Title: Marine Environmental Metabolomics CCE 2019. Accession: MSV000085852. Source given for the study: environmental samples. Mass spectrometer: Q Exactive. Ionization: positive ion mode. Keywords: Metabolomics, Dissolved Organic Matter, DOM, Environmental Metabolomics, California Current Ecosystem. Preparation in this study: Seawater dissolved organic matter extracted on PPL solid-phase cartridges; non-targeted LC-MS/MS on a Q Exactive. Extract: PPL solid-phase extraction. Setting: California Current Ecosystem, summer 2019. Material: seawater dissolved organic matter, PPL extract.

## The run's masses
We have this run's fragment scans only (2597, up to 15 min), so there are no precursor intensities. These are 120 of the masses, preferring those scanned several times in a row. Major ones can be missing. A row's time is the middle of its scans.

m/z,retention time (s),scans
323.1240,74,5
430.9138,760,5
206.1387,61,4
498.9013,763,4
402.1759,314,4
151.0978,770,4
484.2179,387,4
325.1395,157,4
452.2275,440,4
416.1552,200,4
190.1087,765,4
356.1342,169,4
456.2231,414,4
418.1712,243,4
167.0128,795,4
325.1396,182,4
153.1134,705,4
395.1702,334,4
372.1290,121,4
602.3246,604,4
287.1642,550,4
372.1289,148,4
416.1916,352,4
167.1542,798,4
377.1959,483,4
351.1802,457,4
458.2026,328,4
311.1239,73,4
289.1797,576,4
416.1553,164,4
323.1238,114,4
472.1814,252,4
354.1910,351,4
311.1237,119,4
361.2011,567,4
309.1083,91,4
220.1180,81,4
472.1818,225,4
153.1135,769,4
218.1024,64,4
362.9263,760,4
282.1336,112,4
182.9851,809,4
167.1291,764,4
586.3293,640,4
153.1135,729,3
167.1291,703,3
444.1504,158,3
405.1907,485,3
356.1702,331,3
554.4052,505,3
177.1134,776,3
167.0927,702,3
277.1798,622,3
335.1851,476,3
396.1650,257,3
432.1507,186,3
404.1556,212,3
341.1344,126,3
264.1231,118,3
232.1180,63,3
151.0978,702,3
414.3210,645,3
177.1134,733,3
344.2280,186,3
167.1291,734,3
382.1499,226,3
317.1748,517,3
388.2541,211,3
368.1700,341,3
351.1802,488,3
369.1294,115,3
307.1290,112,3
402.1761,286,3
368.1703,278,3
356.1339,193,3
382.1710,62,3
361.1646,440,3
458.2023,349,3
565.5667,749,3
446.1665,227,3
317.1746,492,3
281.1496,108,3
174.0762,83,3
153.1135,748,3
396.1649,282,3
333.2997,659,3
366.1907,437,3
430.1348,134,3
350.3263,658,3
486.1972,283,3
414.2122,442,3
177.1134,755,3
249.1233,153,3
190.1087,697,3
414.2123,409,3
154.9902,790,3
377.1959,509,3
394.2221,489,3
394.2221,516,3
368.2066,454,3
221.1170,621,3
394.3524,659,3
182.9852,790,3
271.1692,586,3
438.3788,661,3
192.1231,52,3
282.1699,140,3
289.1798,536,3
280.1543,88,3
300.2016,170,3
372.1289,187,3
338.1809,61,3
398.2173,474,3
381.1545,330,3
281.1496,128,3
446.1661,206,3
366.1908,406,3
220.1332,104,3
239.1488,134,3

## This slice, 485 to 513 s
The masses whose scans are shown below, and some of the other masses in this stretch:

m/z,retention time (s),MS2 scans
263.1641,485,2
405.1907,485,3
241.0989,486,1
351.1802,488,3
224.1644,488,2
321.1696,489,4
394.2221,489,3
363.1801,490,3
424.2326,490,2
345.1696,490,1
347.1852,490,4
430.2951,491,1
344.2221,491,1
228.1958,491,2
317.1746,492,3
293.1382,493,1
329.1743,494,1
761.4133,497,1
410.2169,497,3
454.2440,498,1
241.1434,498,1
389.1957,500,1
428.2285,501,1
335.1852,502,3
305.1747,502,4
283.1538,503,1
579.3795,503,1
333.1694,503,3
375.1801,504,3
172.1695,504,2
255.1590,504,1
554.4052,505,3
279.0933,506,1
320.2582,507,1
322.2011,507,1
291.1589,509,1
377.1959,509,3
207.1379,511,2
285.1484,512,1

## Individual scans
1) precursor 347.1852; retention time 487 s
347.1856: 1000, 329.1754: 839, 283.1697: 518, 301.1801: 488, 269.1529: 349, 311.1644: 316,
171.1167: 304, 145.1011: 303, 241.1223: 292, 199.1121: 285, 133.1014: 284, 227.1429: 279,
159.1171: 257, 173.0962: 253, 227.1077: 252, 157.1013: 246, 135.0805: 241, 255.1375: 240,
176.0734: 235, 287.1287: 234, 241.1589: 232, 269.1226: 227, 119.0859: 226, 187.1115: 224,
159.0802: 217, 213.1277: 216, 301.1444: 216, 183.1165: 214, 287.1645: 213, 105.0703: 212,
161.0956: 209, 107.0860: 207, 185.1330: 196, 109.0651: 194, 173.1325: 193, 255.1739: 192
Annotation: Composition C20H27O5+; not identified further.
Fragment ions: 347.1856 precursor; 329.1754 C20H25O4+ (loss of H2O); 311.1644 C20H23O3+ (loss of 2 H2O); 301.1801 C19H25O3+ (loss of CH2O2); 301.1444 C18H21O4+ (loss of C2H6O); 287.1645 C18H23O3+ (loss of C2H4O2); 287.1287 C17H19O4+ (loss of C3H8O); 283.1697 C19H23O2+ (loss of CH2O2 + H2O); 255.1739 C18H23O+ (loss of C2H4O4); 255.1375 C17H19O2+ (loss of C3H8O3); 241.1589 C17H21O+ (loss of C3H6O4); 241.1223 C16H17O2+ (loss of C4H10O3); 227.1429 C16H19O+ (loss of C4H8O4); 227.1077 C15H15O2+ (loss of C5H12O3); 213.1277 C15H17O+ (loss of C5H10O4); 199.1121 C14H15O+ (loss of C6H12O4); 187.1115 C13H15O+ (loss of C7H12O4); 185.1330 C14H17+ (loss of C6H10O5); 183.1165 C14H15+ (loss of C6H12O5); 173.1325 C13H17+ (loss of C7H10O5); 171.1167 C13H15+ (loss of C7H12O5); 161.0956 C11H13O+ (loss of C9H14O4); 159.1171 C12H15+ (loss of C8H12O5); 159.0802 C11H11O+ (loss of C9H16O4); 157.1013 C12H13+ (loss of C8H14O5); 135.0805 C9H11O+; 133.1014 C10H13+; 119.0859 C9H11+; 109.0651 C7H9O+; 107.0860 C8H11+; 105.0703 C8H9+

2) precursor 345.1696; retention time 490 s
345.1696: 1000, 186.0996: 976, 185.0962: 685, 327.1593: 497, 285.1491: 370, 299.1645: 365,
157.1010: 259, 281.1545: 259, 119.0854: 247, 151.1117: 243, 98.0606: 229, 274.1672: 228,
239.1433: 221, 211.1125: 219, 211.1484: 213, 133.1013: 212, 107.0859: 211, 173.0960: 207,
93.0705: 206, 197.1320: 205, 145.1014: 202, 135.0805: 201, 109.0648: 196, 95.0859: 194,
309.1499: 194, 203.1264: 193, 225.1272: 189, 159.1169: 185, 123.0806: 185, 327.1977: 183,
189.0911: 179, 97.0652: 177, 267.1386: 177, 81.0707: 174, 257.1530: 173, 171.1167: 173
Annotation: Composition C20H25O5+; not identified further.
Fragment ions: 345.1696 precursor; 327.1593 C20H23O4+ (loss of H2O); 309.1499 C20H21O3+ (loss of 2 H2O); 299.1645 C19H23O3+ (loss of CH2O2); 285.1491 C18H21O3+ (loss of C2H4O2); 281.1545 C19H21O2+ (loss of CH2O2 + H2O); 267.1386 C18H19O2+ (loss of C2H6O3); 239.1433 C17H19O+ (loss of C3H6O4); 225.1272 C16H17O+ (loss of C4H8O4); 211.1484 C16H19+ (loss of C4H6O5); 211.1125 C15H15O+ (loss of C5H10O4); 197.1320 C15H17+ (loss of C5H8O5); 189.0911 C12H13O2+ (loss of C8H12O3); 185.0962 C13H13O+ (loss of C7H12O4); 171.1167 C13H15+ (loss of C7H10O5); 159.1169 C12H15+ (loss of C8H10O5); 157.1010 C12H13+ (loss of C8H12O5); 151.1117 C10H15O+ (loss of C10H10O4); 135.0805 C9H11O+; 133.1013 C10H13+; 123.0806 C8H11O+; 119.0854 C9H11+; 109.0648 C7H9O+; 107.0859 C8H11+; 97.0652 C6H9O+; 95.0859 C7H11+; 93.0705 C7H9+; 81.0707 C6H9+

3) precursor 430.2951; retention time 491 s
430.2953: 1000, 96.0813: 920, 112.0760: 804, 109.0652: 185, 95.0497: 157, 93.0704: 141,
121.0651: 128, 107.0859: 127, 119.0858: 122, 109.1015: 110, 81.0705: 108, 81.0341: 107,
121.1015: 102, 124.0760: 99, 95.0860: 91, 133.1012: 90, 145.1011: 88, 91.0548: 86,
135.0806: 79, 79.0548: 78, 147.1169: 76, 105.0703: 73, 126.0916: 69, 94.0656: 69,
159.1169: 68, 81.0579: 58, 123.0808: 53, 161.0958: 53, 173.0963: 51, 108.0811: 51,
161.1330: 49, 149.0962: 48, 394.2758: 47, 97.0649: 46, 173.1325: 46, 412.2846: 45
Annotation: Composition C26H40NO4+; not identified further.
Fragment ions: 430.2953 precursor; 412.2846 C26H38NO3+ (loss of H2O); 394.2758 C26H36NO2+ (loss of 2 H2O); 173.1325 C13H17+; 161.1330 C12H17+; 161.0958 C11H13O+; 159.1169 C12H15+; 149.0962 C10H13O+; 147.1169 C11H15+; 135.0806 C9H11O+; 133.1012 C10H13+; 126.0916 C7H12NO+; 124.0760 C7H10NO+; 123.0808 C8H11O+; 121.1015 C9H13+; 121.0651 C8H9O+; 119.0858 C9H11+; 112.0760 C6H10NO+; 109.1015 C8H13+; 109.0652 C7H9O+; 108.0811 C7H10N+; 107.0859 C8H11+; 105.0703 C8H9+; 97.0649 C6H9O+; 96.0813 C6H10N+; 95.0860 C7H11+; 95.0497 C6H7O+; 94.0656 C6H8N+; 93.0704 C7H9+; 91.0548 C7H7+; 81.0705 C6H9+; 81.0341 C5H5O+; 79.0548 C6H7+

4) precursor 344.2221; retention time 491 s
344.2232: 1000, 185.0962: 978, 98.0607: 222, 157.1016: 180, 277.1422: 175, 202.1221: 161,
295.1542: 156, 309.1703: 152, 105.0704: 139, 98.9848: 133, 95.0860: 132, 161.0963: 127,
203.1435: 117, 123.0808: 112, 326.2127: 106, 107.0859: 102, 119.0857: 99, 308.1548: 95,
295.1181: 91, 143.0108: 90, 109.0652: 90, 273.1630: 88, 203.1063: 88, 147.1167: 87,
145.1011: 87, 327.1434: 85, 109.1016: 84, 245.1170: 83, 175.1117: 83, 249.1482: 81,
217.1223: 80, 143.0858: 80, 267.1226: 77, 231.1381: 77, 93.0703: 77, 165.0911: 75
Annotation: Composition C21H30NO3+; not identified further.
Fragment ions: 344.2232 precursor; 326.2127 C21H28NO2+ (loss of H2O); 249.1482 C15H21O3+ (loss of C6H9N); 245.1170 C15H17O3+ (loss of C6H13N); 231.1381 C15H19O2+ (loss of C6H11NO); 217.1223 C14H17O2+ (loss of C7H13NO); 203.1435 C14H19O+ (loss of C7H11NO2); 203.1063 C13H15O2+ (loss of C8H15NO); 202.1221 C13H16NO+ (loss of C8H14O2); 185.0962 C13H13O+ (loss of C8H17NO2); 175.1117 C12H15O+ (loss of C9H15NO2); 165.0911 C10H13O2+ (loss of C11H17NO); 161.0963 C11H13O+ (loss of C10H17NO2); 157.1016 C12H13+ (loss of C9H17NO3); 147.1167 C11H15+ (loss of C10H15NO3); 143.0858 C11H11+; 123.0808 C8H11O+; 119.0857 C9H11+; 109.1016 C8H13+; 109.0652 C7H9O+; 107.0859 C8H11+; 105.0704 C8H9+; 98.0607 C5H8NO+; 95.0860 C7H11+; 93.0703 C7H9+

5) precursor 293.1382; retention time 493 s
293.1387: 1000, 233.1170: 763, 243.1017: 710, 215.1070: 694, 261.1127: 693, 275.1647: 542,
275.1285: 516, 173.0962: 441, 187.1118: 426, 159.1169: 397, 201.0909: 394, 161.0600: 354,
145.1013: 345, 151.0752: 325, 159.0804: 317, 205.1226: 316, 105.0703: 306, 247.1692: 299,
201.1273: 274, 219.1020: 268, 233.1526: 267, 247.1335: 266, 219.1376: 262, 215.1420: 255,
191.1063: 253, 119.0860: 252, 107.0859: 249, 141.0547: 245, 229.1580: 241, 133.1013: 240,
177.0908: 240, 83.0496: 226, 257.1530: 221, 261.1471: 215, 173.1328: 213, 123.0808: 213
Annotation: Composition C16H21O5+; not identified further.
Fragment ions: 293.1387 precursor; 275.1285 C16H19O4+ (loss of H2O); 261.1127 C15H17O4+ (loss of CH4O); 247.1335 C15H19O3+ (loss of CH2O2); 243.1017 C15H15O3+; 233.1170 C14H17O3+ (loss of C2H4O2); 219.1376 C14H19O2+ (loss of C2H2O3); 219.1020 C13H15O3+ (loss of C3H6O2); 215.1070 C14H15O2+ (loss of C2H6O3); 205.1226 C13H17O2+ (loss of C3H4O3); 201.1273 C14H17O+ (loss of C2H4O4); 201.0909 C13H13O2+ (loss of C3H8O3); 191.1063 C12H15O2+ (loss of C4H6O3); 187.1118 C13H15O+ (loss of C3H6O4); 177.0908 C11H13O2+ (loss of C5H8O3); 173.1328 C13H17+ (loss of C3H4O5); 161.0600 C10H9O2+ (loss of C6H12O3); 159.1169 C12H15+ (loss of C4H6O5); 159.0804 C11H11O+ (loss of C5H10O4); 151.0752 C9H11O2+ (loss of C7H10O3); 141.0547 C7H9O3+ (loss of C9H12O2); 133.1013 C10H13+ (loss of C6H8O5); 123.0808 C8H11O+ (loss of C8H10O4); 119.0860 C9H11+ (loss of C7H10O5); 107.0859 C8H11+ (loss of C8H10O5); 105.0703 C8H9+ (loss of C8H12O5); 83.0496 C5H7O+

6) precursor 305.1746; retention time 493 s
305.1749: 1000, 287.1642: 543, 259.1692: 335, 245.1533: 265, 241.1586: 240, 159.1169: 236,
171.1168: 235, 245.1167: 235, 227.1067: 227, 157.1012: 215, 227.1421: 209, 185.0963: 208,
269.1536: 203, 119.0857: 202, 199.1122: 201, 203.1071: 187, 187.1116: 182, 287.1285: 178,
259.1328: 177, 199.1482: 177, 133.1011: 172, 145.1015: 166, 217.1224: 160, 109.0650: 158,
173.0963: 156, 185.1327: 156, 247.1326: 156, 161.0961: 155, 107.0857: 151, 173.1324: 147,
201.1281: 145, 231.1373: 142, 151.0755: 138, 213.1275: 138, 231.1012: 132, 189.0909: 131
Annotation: Composition C18H25O4+; not identified further.
Fragment ions: 305.1749 precursor; 287.1642 C18H23O3+ (loss of H2O); 269.1536 C18H21O2+ (loss of 2 H2O); 259.1692 C17H23O2+ (loss of CH2O2); 259.1328 C16H19O3+ (loss of C2H6O); 247.1326 C15H19O3+ (loss of C3H6O); 245.1533 C16H21O2+ (loss of C2H4O2); 245.1167 C15H17O3+ (loss of C3H8O); 241.1586 C17H21O+ (loss of CH2O2 + H2O); 231.1012 C14H15O3+ (loss of C4H10O); 227.1067 C15H15O2+; 217.1224 C14H17O2+ (loss of C4H8O2); 213.1275 C15H17O+ (loss of C3H8O3); 203.1071 C13H15O2+ (loss of C5H10O2); 201.1281 C14H17O+ (loss of C4H8O3); 199.1482 C15H19+ (loss of C3H6O4); 199.1122 C14H15O+ (loss of C4H10O3); 189.0909 C12H13O2+ (loss of C6H12O2); 187.1116 C13H15O+ (loss of C5H10O3); 185.1327 C14H17+ (loss of C4H8O4); 185.0963 C13H13O+ (loss of C5H12O3); 173.1324 C13H17+ (loss of C5H8O4); 171.1168 C13H15+ (loss of C5H10O4); 161.0961 C11H13O+ (loss of C7H12O3); 159.1169 C12H15+ (loss of C6H10O4); 157.1012 C12H13+ (loss of C6H12O4); 151.0755 C9H11O2+ (loss of C9H14O2); 133.1011 C10H13+ (loss of C8H12O4); 119.0857 C9H11+ (loss of C9H14O4); 109.0650 C7H9O+ (loss of C11H16O3); 107.0857 C8H11+ (loss of C10H14O4)

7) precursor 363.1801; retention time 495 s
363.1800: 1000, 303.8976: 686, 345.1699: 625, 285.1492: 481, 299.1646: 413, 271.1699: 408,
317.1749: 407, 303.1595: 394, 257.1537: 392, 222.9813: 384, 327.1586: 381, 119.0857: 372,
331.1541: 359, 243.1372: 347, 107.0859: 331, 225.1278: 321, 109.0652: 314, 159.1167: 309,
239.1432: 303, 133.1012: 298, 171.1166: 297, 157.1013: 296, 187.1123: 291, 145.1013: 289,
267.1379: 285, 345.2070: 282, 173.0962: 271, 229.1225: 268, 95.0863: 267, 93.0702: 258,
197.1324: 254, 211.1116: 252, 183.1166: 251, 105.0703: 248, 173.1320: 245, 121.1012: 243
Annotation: C20H27O6+; most likely C20H26O6 as [M+H]+. No structure assigned.
Fragment ions: 363.1800 precursor; 345.1699 C20H25O5+ (loss of H2O); 331.1541 C19H23O5+ (loss of CH4O); 317.1749 C19H25O4+ (loss of CH2O2); 303.1595 C18H23O4+ (loss of C2H4O2); 299.1646 C19H23O3+ (loss of CH2O2 + H2O); 285.1492 C18H21O3+ (loss of C2H6O3); 271.1699 C18H23O2+ (loss of C2H4O4); 267.1379 C18H19O2+; 257.1537 C17H21O2+ (loss of C3H6O4); 239.1432 C17H19O+ (loss of C3H8O5); 229.1225 C15H17O2+ (loss of C5H10O4); 225.1278 C16H17O+ (loss of C4H10O5); 211.1116 C15H15O+ (loss of C5H12O5); 197.1324 C15H17+ (loss of C5H10O6); 187.1123 C13H15O+ (loss of C7H12O5); 183.1166 C14H15+ (loss of C6H12O6); 173.1320 C13H17+ (loss of C7H10O6); 171.1166 C13H15+ (loss of C7H12O6); 159.1167 C12H15+; 157.1013 C12H13+; 133.1012 C10H13+; 121.1012 C9H13+; 119.0857 C9H11+; 109.0652 C7H9O+; 107.0859 C8H11+; 105.0703 C8H9+; 95.0863 C7H11+; 93.0702 C7H9+

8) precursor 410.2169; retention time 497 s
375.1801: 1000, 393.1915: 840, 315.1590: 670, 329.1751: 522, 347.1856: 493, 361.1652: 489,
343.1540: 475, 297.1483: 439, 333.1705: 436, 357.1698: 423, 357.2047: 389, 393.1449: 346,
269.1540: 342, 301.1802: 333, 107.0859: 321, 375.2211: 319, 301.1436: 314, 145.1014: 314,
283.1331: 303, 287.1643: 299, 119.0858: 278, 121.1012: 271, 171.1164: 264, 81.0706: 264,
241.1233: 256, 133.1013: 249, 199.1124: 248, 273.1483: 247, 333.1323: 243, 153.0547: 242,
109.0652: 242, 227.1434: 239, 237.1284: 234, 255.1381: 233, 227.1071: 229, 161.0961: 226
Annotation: C21H32NO7+; most likely C21H28O7 as [M+NH4]+. No structure assigned. A better scan would help confirm this.
Fragment ions: 393.1915 C21H29O7+ (loss of NH3); 375.1801 C21H27O6+ (loss of H2O + NH3); 361.1652 C20H25O6+; 357.1698 C21H25O5+ (loss of 2 H2O + NH3); 347.1856 C20H27O5+ (loss of CH5NO2); 343.1540 C20H23O5+; 333.1705 C19H25O5+ (loss of C2H7NO2); 329.1751 C20H25O4+; 315.1590 C19H23O4+; 301.1802 C19H25O3+ (loss of C2H7NO4); 301.1436 C18H21O4+; 297.1483 C19H21O3+; 287.1643 C18H23O3+ (loss of C3H9NO4); 283.1331 C18H19O3+; 273.1483 C17H21O3+ (loss of C4H11NO4); 269.1540 C18H21O2+; 227.1434 C16H19O+ (loss of C5H13NO6); 199.1124 C14H15O+; 171.1164 C13H15+; 161.0961 C11H13O+; 153.0547 C8H9O3+; 133.1013 C10H13+; 121.1012 C9H13+; 119.0858 C9H11+; 109.0652 C7H9O+; 107.0859 C8H11+; 81.0706 C6H9+

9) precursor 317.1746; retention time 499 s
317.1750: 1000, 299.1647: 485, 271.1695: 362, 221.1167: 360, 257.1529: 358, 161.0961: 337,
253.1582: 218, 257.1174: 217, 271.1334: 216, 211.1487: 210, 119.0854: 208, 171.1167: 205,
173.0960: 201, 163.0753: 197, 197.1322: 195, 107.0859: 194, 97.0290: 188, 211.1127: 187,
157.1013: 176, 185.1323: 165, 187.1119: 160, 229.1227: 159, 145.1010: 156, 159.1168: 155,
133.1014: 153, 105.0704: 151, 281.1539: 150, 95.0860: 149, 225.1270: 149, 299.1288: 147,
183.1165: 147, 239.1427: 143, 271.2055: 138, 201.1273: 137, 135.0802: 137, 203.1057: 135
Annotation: C19H25O4+; most likely C19H24O4 as [M+H]+. No structure assigned.
Fragment ions: 317.1750 precursor; 299.1647 C19H23O3+ (loss of H2O); 281.1539 C19H21O2+ (loss of 2 H2O); 271.1695 C18H23O2+ (loss of CH2O2); 271.1334 C17H19O3+ (loss of C2H6O); 257.1174 C16H17O3+ (loss of C3H8O); 239.1427 C17H19O+ (loss of C2H6O3); 229.1227 C15H17O2+ (loss of C4H8O2); 225.1270 C16H17O+ (loss of C3H8O3); 221.1167 C13H17O3+ (loss of C6H8O); 211.1487 C16H19+ (loss of C3H6O4); 211.1127 C15H15O+ (loss of C4H10O3); 201.1273 C14H17O+ (loss of C5H8O3); 197.1322 C15H17+ (loss of C4H8O4); 187.1119 C13H15O+ (loss of C6H10O3); 185.1323 C14H17+ (loss of C5H8O4); 183.1165 C14H15+ (loss of C5H10O4); 171.1167 C13H15+ (loss of C6H10O4); 163.0753 C10H11O2+ (loss of C9H14O2); 161.0961 C11H13O+ (loss of C8H12O3); 159.1168 C12H15+ (loss of C7H10O4); 157.1013 C12H13+ (loss of C7H12O4); 135.0802 C9H11O+ (loss of C10H14O3); 133.1014 C10H13+ (loss of C9H12O4); 119.0854 C9H11+ (loss of C10H14O4); 107.0859 C8H11+; 105.0704 C8H9+; 97.0290 C5H5O2+; 95.0860 C7H11+

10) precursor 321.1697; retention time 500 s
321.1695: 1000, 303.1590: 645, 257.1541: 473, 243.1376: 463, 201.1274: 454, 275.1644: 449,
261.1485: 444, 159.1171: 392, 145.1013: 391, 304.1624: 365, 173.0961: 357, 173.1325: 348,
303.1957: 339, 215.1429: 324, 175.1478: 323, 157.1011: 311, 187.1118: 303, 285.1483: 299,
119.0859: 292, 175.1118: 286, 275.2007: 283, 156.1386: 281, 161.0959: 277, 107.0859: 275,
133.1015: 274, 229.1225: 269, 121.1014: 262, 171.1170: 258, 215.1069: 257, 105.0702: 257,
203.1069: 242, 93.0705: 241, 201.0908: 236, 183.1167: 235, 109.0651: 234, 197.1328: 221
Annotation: C18H25O5+; most likely C18H24O5 as [M+H]+. No structure assigned.
Fragment ions: 321.1695 precursor; 303.1590 C18H23O4+ (loss of H2O); 285.1483 C18H21O3+ (loss of 2 H2O); 275.1644 C17H23O3+ (loss of CH2O2); 261.1485 C16H21O3+ (loss of C2H4O2); 257.1541 C17H21O2+ (loss of CH2O2 + H2O); 243.1376 C16H19O2+ (loss of C2H6O3); 229.1225 C15H17O2+ (loss of C3H8O3); 215.1429 C15H19O+ (loss of C3H6O4); 215.1069 C14H15O2+ (loss of C4H10O3); 203.1069 C13H15O2+ (loss of C5H10O3); 201.1274 C14H17O+ (loss of C4H8O4); 201.0908 C13H13O2+ (loss of C5H12O3); 197.1328 C15H17+ (loss of C3H8O5); 187.1118 C13H15O+ (loss of C5H10O4); 183.1167 C14H15+ (loss of C4H10O5); 175.1478 C13H19+ (loss of C5H6O5); 175.1118 C12H15O+ (loss of C6H10O4); 173.1325 C13H17+ (loss of C5H8O5); 171.1170 C13H15+ (loss of C5H10O5); 161.0959 C11H13O+ (loss of C7H12O4); 159.1171 C12H15+ (loss of C6H10O5); 157.1011 C12H13+ (loss of C6H12O5); 133.1015 C10H13+ (loss of C8H12O5); 121.1014 C9H13+; 119.0859 C9H11+; 109.0651 C7H9O+; 107.0859 C8H11+; 105.0702 C8H9+; 93.0705 C7H9+

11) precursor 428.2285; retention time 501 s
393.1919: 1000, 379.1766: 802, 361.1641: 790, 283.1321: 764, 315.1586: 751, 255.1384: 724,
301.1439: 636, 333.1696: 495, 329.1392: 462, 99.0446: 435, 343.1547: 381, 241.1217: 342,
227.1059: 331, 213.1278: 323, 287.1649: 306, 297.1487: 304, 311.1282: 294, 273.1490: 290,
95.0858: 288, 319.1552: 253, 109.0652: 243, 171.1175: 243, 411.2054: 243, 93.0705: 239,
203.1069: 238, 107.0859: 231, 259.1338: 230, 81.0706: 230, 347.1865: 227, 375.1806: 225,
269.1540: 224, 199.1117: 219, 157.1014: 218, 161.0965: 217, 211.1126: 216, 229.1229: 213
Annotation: C21H34NO8+; most likely C21H30O8 as [M+NH4]+. No structure assigned.
Fragment ions: 393.1919 C21H29O7+ (loss of H2O + NH3); 379.1766 C20H27O7+; 375.1806 C21H27O6+ (loss of 2 H2O + NH3); 347.1865 C20H27O5+; 343.1547 C20H23O5+; 333.1696 C19H25O5+; 329.1392 C19H21O5+; 319.1552 C18H23O5+; 311.1282 C19H19O4+; 301.1439 C18H21O4+; 297.1487 C19H21O3+; 287.1649 C18H23O3+; 269.1540 C18H21O2+; 229.1229 C15H17O2+; 213.1278 C15H17O+; 211.1126 C15H15O+; 203.1069 C13H15O2+; 199.1117 C14H15O+; 171.1175 C13H15+; 161.0965 C11H13O+; 157.1014 C12H13+; 109.0652 C7H9O+; 107.0859 C8H11+; 99.0446 C5H7O2+; 95.0858 C7H11+; 93.0705 C7H9+; 81.0706 C6H9+

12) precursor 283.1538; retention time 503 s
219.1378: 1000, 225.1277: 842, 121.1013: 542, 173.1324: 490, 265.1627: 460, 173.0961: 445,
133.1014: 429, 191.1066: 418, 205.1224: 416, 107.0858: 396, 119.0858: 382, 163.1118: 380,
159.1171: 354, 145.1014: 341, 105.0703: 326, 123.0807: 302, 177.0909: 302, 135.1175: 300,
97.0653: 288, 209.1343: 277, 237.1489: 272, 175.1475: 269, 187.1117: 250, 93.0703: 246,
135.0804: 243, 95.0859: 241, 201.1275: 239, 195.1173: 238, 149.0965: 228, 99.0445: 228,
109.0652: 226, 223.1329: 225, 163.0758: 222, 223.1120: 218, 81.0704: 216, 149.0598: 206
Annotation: C15H23O5+; most likely C15H22O5 as [M+H]+. No structure assigned.
Fragment ions: 237.1489 C14H21O3+ (loss of CH2O2); 223.1329 C13H19O3+ (loss of C2H4O2); 219.1378 C14H19O2+ (loss of CH2O2 + H2O); 205.1224 C13H17O2+ (loss of C2H6O3); 201.1275 C14H17O+; 191.1066 C12H15O2+ (loss of C3H8O3); 187.1117 C13H15O+; 177.0909 C11H13O2+ (loss of C4H10O3); 173.1324 C13H17+ (loss of C2H6O5); 163.1118 C11H15O+ (loss of C4H8O4); 163.0758 C10H11O2+ (loss of C5H12O3); 159.1171 C12H15+ (loss of C3H8O5); 149.0965 C10H13O+ (loss of C5H10O4); 149.0598 C9H9O2+ (loss of C6H14O3); 135.1175 C10H15+ (loss of C5H8O5); 135.0804 C9H11O+ (loss of C6H12O4); 133.1014 C10H13+ (loss of C5H10O5); 123.0807 C8H11O+ (loss of C7H12O4); 121.1013 C9H13+ (loss of C6H10O5); 119.0858 C9H11+ (loss of C6H12O5); 109.0652 C7H9O+ (loss of C8H14O4); 107.0858 C8H11+ (loss of C7H12O5); 105.0703 C8H9+ (loss of C7H14O5); 99.0445 C5H7O2+ (loss of C10H16O3); 97.0653 C6H9O+ (loss of C9H14O4); 95.0859 C7H11+ (loss of C8H12O5); 93.0703 C7H9+ (loss of C8H14O5); 81.0704 C6H9+
Possible structures for C15H22O5 [M+H]+ (probability): 10% artemisinin, CC1CCC2C(C)C(=O)OC3OC4(C)CCC1C32OO4; 6% CC1CCC2CC(=O)OC3(C)OC4(C)CCC1C23OO4; 3% CC1CCC2C(C)C(=O)OC2C(C)(C=O)C1CC(=O)O; 81% something else

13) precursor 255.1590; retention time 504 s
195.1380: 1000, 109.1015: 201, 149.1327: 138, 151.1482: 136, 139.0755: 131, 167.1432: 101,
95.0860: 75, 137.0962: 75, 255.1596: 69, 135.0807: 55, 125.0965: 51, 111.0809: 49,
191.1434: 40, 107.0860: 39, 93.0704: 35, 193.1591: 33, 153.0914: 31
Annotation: Composition C14H23O4+; not identified further.
Fragment ions: 255.1596 precursor; 195.1380 C12H19O2+ (loss of C2H4O2); 191.1434 C13H19O+ (loss of CH2O2 + H2O); 167.1432 C11H19O+ (loss of C3H4O3); 151.1482 C11H19+ (loss of C3H4O4); 149.1327 C11H17+ (loss of C3H6O4); 139.0755 C8H11O2+ (loss of C6H12O2); 137.0962 C9H13O+ (loss of C5H10O3); 135.0807 C9H11O+ (loss of C5H12O3); 125.0965 C8H13O+ (loss of C6H10O3); 111.0809 C7H11O+ (loss of C7H12O3); 109.1015 C8H13+ (loss of C6H10O4); 95.0860 C7H11+ (loss of C7H12O4)

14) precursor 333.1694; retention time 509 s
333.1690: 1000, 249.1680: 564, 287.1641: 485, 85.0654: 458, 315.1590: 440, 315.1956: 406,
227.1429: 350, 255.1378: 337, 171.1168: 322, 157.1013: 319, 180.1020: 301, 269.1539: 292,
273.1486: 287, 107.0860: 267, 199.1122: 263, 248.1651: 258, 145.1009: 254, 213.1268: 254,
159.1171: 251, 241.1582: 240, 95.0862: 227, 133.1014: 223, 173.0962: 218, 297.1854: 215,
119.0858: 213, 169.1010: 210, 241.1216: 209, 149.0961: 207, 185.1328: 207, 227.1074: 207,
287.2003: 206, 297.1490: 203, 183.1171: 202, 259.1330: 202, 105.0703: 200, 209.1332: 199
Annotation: Composition C19H25O5+; not identified further.
Fragment ions: 333.1690 precursor; 315.1590 C19H23O4+ (loss of H2O); 297.1490 C19H21O3+ (loss of 2 H2O); 287.1641 C18H23O3+ (loss of CH2O2); 273.1486 C17H21O3+ (loss of C2H4O2); 269.1539 C18H21O2+ (loss of CH2O2 + H2O); 259.1330 C16H19O3+ (loss of C3H6O2); 255.1378 C17H19O2+ (loss of C2H6O3); 241.1582 C17H21O+ (loss of C2H4O4); 227.1429 C16H19O+ (loss of C3H6O4); 227.1074 C15H15O2+ (loss of C4H10O3); 209.1332 C16H17+ (loss of C3H8O5); 199.1122 C14H15O+ (loss of C5H10O4); 185.1328 C14H17+ (loss of C5H8O5); 183.1171 C14H15+ (loss of C5H10O5); 171.1168 C13H15+ (loss of C6H10O5); 169.1010 C13H13+ (loss of C6H12O5); 159.1171 C12H15+ (loss of C7H10O5); 157.1013 C12H13+ (loss of C7H12O5); 149.0961 C10H13O+ (loss of C9H12O4); 133.1014 C10H13+; 119.0858 C9H11+; 107.0860 C8H11+; 105.0703 C8H9+; 95.0862 C7H11+; 85.0654 C5H9O+

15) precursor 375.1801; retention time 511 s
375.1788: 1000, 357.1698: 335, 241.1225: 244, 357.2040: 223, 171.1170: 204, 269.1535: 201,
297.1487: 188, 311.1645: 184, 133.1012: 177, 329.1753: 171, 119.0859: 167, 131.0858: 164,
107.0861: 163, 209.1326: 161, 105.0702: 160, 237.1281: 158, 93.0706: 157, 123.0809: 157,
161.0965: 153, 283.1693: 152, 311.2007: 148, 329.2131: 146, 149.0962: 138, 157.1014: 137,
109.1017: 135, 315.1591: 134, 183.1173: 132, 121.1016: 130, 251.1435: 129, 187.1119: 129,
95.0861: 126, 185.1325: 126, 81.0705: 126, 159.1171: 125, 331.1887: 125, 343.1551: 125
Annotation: C21H27O6+; most likely C21H26O6 as [M+H]+. No structure assigned.
Fragment ions: 375.1788 precursor; 357.1698 C21H25O5+ (loss of H2O); 343.1551 C20H23O5+ (loss of CH4O); 329.1753 C20H25O4+ (loss of CH2O2); 315.1591 C19H23O4+ (loss of C2H4O2); 311.1645 C20H23O3+ (loss of CH2O2 + H2O); 297.1487 C19H21O3+ (loss of C2H6O3); 283.1693 C19H23O2+ (loss of C2H4O4); 269.1535 C18H21O2+ (loss of C3H6O4); 251.1435 C18H19O+ (loss of C3H8O5); 241.1225 C16H17O2+ (loss of C5H10O4); 237.1281 C17H17O+ (loss of C4H10O5); 209.1326 C16H17+ (loss of C5H10O6); 187.1119 C13H15O+ (loss of C8H12O5); 185.1325 C14H17+ (loss of C7H10O6); 183.1173 C14H15+ (loss of C7H12O6); 171.1170 C13H15+; 161.0965 C11H13O+; 159.1171 C12H15+; 157.1014 C12H13+; 149.0962 C10H13O+; 133.1012 C10H13+; 131.0858 C10H11+; 123.0809 C8H11O+; 121.1016 C9H13+; 119.0859 C9H11+; 109.1017 C8H13+; 107.0861 C8H11+; 105.0702 C8H9+; 95.0861 C7H11+; 93.0706 C7H9+; 81.0705 C6H9+

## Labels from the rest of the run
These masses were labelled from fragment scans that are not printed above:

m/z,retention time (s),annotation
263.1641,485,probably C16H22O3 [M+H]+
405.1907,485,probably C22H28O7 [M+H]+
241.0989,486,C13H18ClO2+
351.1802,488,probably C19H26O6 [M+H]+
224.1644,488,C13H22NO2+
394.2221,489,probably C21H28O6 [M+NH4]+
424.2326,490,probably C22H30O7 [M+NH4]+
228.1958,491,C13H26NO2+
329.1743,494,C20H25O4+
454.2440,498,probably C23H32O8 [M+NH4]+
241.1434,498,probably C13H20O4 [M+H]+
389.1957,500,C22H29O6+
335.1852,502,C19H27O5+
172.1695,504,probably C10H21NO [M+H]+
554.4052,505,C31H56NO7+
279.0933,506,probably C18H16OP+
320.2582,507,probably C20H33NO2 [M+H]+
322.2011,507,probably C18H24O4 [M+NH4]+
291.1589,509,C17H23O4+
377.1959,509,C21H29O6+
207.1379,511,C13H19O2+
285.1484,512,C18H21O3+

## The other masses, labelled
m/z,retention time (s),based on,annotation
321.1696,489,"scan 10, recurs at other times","probably C18H24O5 [M+H]+ (perhaps background, or a peak's tail)"
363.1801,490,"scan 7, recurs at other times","probably C20H26O6 [M+H]+ (perhaps background, or a peak's tail)"
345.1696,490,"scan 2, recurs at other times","C20H25O5+ (perhaps background, or a peak's tail)"
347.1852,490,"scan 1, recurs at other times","C20H27O5+ (perhaps background, or a peak's tail)"
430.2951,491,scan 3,C26H40NO4+
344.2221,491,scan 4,C21H30NO3+
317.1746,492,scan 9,probably C19H24O4 [M+H]+
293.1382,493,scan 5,C16H21O5+
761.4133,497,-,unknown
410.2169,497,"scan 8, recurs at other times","probably C21H28O7 [M+NH4]+ (perhaps background, or a peak's tail)"
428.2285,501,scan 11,probably C21H30O8 [M+NH4]+
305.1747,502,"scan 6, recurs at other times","C18H25O4+ (perhaps background, or a peak's tail)"
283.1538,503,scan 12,probably C15H22O5 [M+H]+
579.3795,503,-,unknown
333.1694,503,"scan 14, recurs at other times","C19H25O5+ (perhaps background, or a peak's tail)"
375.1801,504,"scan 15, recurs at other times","probably C21H26O6 [M+H]+ (perhaps background, or a peak's tail)"
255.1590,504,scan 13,C14H23O4+